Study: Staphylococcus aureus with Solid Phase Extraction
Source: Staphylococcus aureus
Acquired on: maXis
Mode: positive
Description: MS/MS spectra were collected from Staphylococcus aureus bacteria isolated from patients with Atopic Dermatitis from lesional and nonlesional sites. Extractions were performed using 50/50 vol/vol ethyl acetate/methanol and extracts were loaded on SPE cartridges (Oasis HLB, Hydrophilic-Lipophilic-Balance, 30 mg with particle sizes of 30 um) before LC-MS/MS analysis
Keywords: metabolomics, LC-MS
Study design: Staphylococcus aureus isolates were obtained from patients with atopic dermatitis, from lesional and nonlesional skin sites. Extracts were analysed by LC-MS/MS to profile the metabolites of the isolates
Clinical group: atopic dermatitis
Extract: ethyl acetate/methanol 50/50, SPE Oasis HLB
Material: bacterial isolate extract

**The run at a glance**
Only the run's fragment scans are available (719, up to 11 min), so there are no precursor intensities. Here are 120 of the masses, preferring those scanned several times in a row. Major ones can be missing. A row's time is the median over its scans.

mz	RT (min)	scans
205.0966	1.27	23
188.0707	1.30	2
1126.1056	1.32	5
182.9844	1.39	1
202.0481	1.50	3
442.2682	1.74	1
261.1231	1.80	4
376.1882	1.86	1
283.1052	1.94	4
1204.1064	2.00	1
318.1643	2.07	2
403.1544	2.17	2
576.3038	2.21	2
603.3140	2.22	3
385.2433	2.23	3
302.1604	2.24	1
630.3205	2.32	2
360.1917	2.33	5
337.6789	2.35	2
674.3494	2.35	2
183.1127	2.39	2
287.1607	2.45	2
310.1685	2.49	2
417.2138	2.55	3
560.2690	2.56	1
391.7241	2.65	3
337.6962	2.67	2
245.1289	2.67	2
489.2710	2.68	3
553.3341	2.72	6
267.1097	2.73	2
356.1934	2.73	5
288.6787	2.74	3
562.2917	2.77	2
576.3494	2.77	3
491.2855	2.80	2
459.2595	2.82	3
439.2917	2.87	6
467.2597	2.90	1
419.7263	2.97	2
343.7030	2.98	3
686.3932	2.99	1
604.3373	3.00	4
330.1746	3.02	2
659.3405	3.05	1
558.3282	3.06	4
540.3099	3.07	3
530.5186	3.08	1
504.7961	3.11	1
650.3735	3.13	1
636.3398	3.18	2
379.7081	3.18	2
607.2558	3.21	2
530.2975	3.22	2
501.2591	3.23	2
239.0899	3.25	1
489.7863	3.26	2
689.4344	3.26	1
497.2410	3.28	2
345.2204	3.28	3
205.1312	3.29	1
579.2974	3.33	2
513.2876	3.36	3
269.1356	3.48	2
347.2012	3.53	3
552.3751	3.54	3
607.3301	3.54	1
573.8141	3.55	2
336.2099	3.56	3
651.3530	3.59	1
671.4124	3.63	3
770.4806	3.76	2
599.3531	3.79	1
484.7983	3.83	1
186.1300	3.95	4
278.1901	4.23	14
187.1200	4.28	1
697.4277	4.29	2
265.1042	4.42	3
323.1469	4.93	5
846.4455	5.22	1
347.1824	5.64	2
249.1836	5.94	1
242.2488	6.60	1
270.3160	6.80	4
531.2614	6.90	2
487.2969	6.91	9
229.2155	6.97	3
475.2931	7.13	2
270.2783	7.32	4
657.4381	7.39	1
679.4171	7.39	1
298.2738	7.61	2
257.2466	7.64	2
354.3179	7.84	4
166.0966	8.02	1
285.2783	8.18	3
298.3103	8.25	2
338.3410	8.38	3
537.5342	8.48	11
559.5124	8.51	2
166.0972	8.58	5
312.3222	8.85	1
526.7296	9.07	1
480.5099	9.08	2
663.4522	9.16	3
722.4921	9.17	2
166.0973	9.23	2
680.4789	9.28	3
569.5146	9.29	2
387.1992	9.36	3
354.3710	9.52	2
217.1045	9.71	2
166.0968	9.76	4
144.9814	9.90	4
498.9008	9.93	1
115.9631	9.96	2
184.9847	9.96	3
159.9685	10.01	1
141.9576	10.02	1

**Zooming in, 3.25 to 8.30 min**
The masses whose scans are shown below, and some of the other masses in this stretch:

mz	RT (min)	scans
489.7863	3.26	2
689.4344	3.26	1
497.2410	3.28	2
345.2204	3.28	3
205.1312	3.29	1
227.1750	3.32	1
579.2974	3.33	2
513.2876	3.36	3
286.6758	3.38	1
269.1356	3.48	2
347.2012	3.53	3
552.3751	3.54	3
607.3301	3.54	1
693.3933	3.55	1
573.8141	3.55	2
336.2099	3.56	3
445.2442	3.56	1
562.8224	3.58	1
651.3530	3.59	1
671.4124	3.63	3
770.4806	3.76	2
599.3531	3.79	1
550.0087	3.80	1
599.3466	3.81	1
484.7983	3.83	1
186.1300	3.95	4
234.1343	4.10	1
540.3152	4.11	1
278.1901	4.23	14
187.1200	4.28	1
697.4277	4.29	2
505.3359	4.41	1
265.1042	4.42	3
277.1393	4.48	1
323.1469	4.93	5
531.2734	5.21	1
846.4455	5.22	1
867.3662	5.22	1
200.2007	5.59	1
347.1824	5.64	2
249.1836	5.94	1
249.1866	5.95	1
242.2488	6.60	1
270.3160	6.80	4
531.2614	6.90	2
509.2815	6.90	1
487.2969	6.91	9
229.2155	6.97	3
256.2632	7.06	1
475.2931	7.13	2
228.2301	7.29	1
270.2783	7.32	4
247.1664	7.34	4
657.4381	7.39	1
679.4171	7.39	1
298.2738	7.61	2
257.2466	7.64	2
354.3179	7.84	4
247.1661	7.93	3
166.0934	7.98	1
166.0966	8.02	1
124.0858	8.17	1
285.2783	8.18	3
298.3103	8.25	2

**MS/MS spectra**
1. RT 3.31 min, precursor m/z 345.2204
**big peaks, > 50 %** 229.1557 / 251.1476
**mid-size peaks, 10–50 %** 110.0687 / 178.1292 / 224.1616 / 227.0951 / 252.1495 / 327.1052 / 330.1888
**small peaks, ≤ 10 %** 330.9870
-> Formula candidates: C17H33N2O3S+ 0.19.

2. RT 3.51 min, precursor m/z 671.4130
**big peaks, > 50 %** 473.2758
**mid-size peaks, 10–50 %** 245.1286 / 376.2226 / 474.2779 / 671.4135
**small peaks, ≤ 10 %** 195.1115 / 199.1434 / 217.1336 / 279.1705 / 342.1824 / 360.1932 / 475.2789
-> Tentatively CC(C)CC(NC(=O)C(Cc1ccccc1)NC(=O)C1CCCN1C(=O)C1CCCN1C(=O)C(NC(=O)C(N)C(C)C)C(C)C)C(=O)O or a related isomer (C35H54N6O7, [M+H]+). Confidence 0.58.
Fragment ions: 671.4135 precursor; 473.2758 C25H37N4O5+; 245.1286 C14H17N2O2+; 217.1336 C13H17N2O+; 199.1434 C10H19N2O2+

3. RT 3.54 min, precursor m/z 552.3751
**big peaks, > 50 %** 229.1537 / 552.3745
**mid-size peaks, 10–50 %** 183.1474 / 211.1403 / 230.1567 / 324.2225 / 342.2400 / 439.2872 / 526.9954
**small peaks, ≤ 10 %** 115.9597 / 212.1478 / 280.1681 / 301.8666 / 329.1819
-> Likely formula C28H49N5O6 ([M+H]+, ion C28H50N5O6+). Confidence 0.76.
Ranked candidates for C28H49N5O6 [M+H]+: CC(C)CC(N)C(=O)N1CCCC1C(=O)NC(CC(C)C)C(=O)N1CCCC1C(=O)NC(CC(C)C)C(=O)O (15%); CCC(C)C(N)C(=O)N1CCCC1C(=O)NC(C(=O)N1CCCC1C(=O)NC(C(=O)O)C(C)CC)C(C)CC (in silico) (3%); other (82%)
Fragment ions: 552.3745 precursor; 439.2872 C22H39N4O5+; 329.1819 C14H25N4O5+; 324.2225 C12H30N5O5+; 280.1681 C19H22NO+; 229.1537 C11H21N2O3+; 212.1478 C9H18N5O+; 211.1403 C6H19N4O4+; 183.1474 C10H19N2O+

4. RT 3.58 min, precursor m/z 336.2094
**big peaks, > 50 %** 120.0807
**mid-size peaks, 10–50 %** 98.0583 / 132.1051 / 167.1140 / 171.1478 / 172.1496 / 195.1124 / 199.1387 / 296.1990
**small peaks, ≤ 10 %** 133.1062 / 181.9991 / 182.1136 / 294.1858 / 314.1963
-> By mass alone: 120.0807 C8H10N+.

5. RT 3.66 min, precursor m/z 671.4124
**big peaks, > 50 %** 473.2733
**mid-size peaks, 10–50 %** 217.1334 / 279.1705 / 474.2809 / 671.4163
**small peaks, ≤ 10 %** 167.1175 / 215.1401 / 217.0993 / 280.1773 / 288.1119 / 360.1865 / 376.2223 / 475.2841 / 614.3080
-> Tentatively CC(C)CC(NC(=O)C(Cc1ccccc1)NC(=O)C1CCCN1C(=O)C1CCCN1C(=O)C(NC(=O)C(N)C(C)C)C(C)C)C(=O)O or a related isomer (C35H54N6O7, [M+H]+). Confidence 0.54.
Fragment ions: 671.4163 precursor; 474.2809 C27H40NO6+; 217.1334 C13H17N2O+; 167.1175 C9H15N2O+

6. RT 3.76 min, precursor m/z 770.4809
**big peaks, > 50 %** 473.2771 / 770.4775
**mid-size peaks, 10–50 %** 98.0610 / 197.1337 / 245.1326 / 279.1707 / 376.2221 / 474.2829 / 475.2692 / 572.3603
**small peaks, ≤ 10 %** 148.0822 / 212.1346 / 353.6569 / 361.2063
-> Likely formula C40H63N7O8 ([M+H]+, ion C40H64N7O8+). This scan alone may not settle the call. Confidence 0.88.
Ranked candidates for C40H63N7O8 [M+H]+: CC(C)CC(NC(=O)C(Cc1ccccc1)NC(=O)C1CCCN1C(=O)C1CCCN1C(=O)C(NC(=O)C(NC(=O)C(N)C(C)C)C(C)C)C(C)C)C(=O)O (in silico) (13%); other (87%)
Fragment ions: 770.4775 precursor; 212.1346 C5H18N5O4+; 98.0610 C5H8NO+

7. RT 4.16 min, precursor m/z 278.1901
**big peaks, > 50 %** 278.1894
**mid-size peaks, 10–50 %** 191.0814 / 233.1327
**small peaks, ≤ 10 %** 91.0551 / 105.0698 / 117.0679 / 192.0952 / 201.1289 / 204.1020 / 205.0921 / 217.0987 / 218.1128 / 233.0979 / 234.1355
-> Composition C20H24N+; not identified further. This scan alone may not settle the call. Confidence 0.96.
Fragment ions: 278.1894 precursor; 233.1327 C18H17+ loss of C2H7N; 117.0679 C9H9+; 105.0698 C8H9+; 91.0551 C7H7+

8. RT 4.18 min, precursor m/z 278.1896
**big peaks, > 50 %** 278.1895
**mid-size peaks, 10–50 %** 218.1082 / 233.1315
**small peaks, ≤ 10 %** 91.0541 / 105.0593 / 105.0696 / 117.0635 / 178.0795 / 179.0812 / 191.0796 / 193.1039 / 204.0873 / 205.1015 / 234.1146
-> Composition C20H24N+; not identified further. This scan alone may not settle the call. Confidence 0.98.
Fragment ions: 278.1895 precursor; 233.1315 C18H17+ loss of C2H7N; 205.1015 C16H13+ loss of C4H11N; 105.0696 C8H9+; 91.0541 C7H7+

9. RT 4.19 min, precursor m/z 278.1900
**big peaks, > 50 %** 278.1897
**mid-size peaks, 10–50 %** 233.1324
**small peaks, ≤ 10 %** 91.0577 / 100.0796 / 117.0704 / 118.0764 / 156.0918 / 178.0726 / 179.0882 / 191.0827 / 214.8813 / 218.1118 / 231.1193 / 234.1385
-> Composition C20H24N+; not identified further. This scan alone may not settle the call.

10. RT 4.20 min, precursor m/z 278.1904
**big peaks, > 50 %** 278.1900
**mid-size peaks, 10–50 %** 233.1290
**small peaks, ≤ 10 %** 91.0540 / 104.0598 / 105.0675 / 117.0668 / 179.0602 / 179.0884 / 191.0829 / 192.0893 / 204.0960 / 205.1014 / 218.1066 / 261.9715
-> Composition C20H24N+; not identified further. Confidence 0.96. Class: Dibenzocycloheptenes. This scan alone may not settle the call.
Fragment ions: 278.1900 precursor; 233.1290 C18H17+ loss of C2H7N; 205.1014 C16H13+ loss of C4H11N; 191.0829 C15H11+ loss of C5H13N; 91.0540 C7H7+

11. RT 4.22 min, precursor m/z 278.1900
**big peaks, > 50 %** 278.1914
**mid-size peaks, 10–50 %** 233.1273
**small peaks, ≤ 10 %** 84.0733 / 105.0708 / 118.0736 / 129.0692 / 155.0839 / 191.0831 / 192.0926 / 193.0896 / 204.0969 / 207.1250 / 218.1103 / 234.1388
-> Composition C20H24N+; not identified further. Confidence 0.99.
Fragment ions: 278.1914 precursor; 191.0831 C15H11+ loss of C5H13N; 155.0839 C12H11+; 129.0692 C10H9+; 105.0708 C8H9+

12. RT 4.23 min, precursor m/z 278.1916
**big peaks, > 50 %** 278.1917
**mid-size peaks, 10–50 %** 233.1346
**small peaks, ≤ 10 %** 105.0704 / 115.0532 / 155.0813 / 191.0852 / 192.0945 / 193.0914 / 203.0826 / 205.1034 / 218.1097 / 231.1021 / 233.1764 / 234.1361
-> Composition C20H24N+; not identified further. This scan alone may not settle the call.

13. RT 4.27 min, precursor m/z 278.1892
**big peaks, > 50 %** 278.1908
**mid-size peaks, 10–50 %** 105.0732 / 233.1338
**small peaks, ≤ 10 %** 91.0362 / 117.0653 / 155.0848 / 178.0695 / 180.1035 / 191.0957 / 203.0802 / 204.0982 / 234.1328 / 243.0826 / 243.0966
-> Composition C20H24N+; not identified further.

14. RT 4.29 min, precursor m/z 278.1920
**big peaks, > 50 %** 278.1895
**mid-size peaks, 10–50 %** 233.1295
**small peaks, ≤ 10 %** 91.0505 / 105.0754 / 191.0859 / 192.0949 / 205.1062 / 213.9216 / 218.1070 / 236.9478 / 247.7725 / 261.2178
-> Composition C20H24N+; not identified further. This scan alone may not settle the call.

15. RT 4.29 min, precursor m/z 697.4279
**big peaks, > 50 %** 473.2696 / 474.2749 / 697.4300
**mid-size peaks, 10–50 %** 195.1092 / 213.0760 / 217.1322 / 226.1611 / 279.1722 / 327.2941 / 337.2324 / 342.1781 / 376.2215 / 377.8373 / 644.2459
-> Likely formula C37H56N6O7 ([M+H]+, ion C37H57N6O7+). This scan alone may not settle the call. Confidence 0.87.
Fragment ions: 697.4300 precursor; 217.1322 C13H17N2O+; 195.1092 C5H15N4O4+

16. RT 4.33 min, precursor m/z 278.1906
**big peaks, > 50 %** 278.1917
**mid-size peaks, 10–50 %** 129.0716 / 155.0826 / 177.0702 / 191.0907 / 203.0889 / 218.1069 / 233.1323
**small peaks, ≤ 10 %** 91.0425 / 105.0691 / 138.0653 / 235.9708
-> Composition C20H24N+; not identified further.

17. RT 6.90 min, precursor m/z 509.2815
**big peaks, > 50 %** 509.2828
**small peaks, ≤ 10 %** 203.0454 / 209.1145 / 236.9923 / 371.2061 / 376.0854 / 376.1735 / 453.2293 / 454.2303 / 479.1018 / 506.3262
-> Tentative composition C29H43NaO4P+. This ion alone may not settle the call.

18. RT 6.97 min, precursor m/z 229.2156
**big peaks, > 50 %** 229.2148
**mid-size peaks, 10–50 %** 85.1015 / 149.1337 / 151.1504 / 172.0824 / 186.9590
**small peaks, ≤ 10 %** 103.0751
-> Likely formula C14H28O2 ([M+H]+, ion C14H29O2+).

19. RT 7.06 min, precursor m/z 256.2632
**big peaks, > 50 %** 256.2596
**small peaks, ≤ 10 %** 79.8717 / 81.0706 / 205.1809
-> Tentative composition C16H34NO+. This scan alone may not settle the call.

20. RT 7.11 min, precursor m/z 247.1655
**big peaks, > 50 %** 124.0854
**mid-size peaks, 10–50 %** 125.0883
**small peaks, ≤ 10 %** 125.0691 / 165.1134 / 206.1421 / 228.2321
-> Composition C12H19N6+; not identified further. This scan alone may not settle the call. Confidence 0.96.
Fragment ions: 165.1134 C8H13N4+ loss of C4H6N2; 124.0854 C6H10N3+

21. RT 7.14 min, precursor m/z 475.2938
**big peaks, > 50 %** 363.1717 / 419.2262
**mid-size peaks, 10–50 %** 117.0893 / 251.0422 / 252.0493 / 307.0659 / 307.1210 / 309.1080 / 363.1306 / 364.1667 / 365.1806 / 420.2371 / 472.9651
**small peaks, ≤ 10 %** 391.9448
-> Composition C28H44O4P+; not identified further. This scan alone may not settle the call. Some main peaks are unassigned, so the spectrum may be mixed.

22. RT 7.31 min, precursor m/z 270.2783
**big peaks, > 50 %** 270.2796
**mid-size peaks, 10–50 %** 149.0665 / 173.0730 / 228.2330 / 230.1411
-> Tentative composition C17H36NO+.

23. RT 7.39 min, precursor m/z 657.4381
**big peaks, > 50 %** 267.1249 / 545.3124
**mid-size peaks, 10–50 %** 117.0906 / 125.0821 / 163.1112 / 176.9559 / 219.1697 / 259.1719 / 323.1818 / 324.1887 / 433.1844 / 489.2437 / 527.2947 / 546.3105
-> [M+H]+ of C39H60O8; best candidate, uncertain: CC(C)(C)c1cc(CCC(=O)OCC(CO)(CO)COC(=O)CCc2cc(C(C)(C)C)c(O)c(C(C)(C)C)c2)cc(C(C)(C)C)c1O. Confidence 0.52. Class: Benzene and substituted derivatives. This scan alone may not settle the call.
Ranked candidates for C39H60O8 [M+H]+: CC(C)(C)c1cc(CCC(=O)OCC(CO)(CO)COC(=O)CCc2cc(C(C)(C)C)c(O)c(C(C)(C)C)c2)cc(C(C)(C)C)c1O (52%); CC(C)(C)c1cc(CCC(=O)OCC(C)(COC(=O)CCc2cc(C(C)(C)C)c(O)c(C(C)(C)C)c2)C(O)O)cc(C(C)(C)C)c1O (3%); other (45%)
Fragment ions: 545.3124 C31H45O8+; 527.2947 C31H43O7+; 489.2437 C27H37O8+; 433.1844 C23H29O8+; 163.1112 C11H15O+; 117.0906 C6H13O2+

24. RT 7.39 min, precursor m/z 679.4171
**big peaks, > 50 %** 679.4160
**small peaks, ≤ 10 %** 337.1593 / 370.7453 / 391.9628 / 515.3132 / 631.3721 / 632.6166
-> Comes out with scan 23, and together they fit one molecule, C39H60O8, as [M+H]+ there and [M+Na]+ here. So this ion is probably C39H60NaO8+.

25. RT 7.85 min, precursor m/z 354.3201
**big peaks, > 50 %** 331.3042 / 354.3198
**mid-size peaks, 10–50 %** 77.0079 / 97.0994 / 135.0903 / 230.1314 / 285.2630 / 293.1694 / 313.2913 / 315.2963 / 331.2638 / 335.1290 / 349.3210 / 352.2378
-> By mass alone: 97.0994 C7H13+.

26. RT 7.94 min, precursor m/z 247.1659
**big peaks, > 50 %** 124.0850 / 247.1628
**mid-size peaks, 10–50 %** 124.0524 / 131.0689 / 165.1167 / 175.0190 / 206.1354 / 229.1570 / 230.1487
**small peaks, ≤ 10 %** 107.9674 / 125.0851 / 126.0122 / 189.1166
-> Tentative composition C12H19N6+. This scan alone may not settle the call. Confidence 0.90.
Fragment ions: 247.1628 precursor; 124.0850 C6H10N3+

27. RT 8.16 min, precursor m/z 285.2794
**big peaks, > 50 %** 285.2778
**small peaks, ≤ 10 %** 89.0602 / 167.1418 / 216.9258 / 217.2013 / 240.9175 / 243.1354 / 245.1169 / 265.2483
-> Tentative composition C18H37O2+.

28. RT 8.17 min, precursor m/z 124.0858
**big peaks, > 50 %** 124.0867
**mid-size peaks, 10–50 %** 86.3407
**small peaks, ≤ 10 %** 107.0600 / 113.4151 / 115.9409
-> Tentative composition C6H10N3+. This scan alone may not settle the call.

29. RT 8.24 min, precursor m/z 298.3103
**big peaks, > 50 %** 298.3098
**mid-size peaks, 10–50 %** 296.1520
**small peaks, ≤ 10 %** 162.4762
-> Tentative composition C19H40NO+. This scan alone may not settle the call.

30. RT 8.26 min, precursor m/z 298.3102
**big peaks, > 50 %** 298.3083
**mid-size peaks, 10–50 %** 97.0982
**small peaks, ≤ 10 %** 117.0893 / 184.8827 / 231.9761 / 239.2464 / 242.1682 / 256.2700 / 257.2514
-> Tentative composition C19H40NO+.

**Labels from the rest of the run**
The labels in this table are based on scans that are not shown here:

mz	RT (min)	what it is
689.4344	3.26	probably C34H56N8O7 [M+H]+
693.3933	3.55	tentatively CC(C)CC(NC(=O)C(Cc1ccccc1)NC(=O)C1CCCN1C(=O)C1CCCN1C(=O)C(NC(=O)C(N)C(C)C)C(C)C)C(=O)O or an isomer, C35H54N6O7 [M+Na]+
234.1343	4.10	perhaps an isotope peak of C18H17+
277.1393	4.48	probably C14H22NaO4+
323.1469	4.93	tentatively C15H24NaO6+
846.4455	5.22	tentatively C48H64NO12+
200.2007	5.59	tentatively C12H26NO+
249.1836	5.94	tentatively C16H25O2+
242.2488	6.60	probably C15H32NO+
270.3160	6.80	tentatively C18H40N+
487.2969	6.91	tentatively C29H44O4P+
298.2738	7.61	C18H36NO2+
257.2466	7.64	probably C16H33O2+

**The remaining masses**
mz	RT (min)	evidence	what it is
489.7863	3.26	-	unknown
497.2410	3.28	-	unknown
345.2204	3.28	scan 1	unknown
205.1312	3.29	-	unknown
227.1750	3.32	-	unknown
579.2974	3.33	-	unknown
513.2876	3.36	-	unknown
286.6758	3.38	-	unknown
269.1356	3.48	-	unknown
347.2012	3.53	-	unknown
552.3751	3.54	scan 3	probably C28H49N5O6 [M+H]+
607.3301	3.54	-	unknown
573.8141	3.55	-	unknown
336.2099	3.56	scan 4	unknown
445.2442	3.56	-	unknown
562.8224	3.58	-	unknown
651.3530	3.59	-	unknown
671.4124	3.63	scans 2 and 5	tentatively CC(C)CC(NC(=O)C(Cc1ccccc1)NC(=O)C1CCCN1C(=O)C1CCCN1C(=O)C(NC(=O)C(N)C(C)C)C(C)C)C(=O)O or an isomer, C35H54N6O7 [M+H]+
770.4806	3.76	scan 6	probably C40H63N7O8 [M+H]+
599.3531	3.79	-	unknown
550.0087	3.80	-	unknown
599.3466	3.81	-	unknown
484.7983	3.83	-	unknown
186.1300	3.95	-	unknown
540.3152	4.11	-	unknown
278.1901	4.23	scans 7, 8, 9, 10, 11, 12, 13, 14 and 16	probably C20H24N+
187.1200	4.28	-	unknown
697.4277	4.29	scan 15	probably C37H56N6O7 [M+H]+
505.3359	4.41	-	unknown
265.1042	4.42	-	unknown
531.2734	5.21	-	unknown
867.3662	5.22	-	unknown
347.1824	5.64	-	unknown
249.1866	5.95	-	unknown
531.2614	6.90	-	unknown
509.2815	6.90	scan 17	tentatively C29H43NaO4P+
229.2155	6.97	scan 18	probably C14H28O2 [M+H]+
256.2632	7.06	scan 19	tentatively C16H34NO+
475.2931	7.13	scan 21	probably C28H44O4P+ (the spectrum may be mixed)
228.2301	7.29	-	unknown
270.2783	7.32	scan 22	tentatively C17H36NO+
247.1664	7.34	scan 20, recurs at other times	probably C12H19N6+ (perhaps background, or a peak's tail)
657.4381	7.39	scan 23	tentatively CC(C)(C)c1cc(CCC(=O)OCC(CO)(CO)COC(=O)CCc2cc(C(C)(C)C)c(O)c(C(C)(C)C)c2)cc(C(C)(C)C)c1O, C39H60O8 [M+H]+, usually a lab contaminant
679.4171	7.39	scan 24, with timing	probably [M+Na]+ of the molecule that gives 657.4381 (C39H60O8), usually a lab contaminant
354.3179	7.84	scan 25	unknown
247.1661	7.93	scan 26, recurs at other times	tentatively C12H19N6+ (perhaps background, or a peak's tail)
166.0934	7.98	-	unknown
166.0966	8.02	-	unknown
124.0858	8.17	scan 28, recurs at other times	tentatively C6H10N3+ (perhaps background, or a peak's tail)
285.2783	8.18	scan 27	tentatively C18H37O2+
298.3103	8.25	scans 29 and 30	tentatively C19H40NO+

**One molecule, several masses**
- At 7.39 min, 2 masses probably come from one molecule, tentatively CC(C)(C)c1cc(CCC(=O)OCC(CO)(CO)COC(=O)CCc2cc(C(C)(C)C)c(O)c(C(C)(C)C)c2)cc(C(C)(C)C)c1O (C39H60O8), usually a lab contaminant: 657.4381 [M+H]+ and 679.4171 [M+Na]+.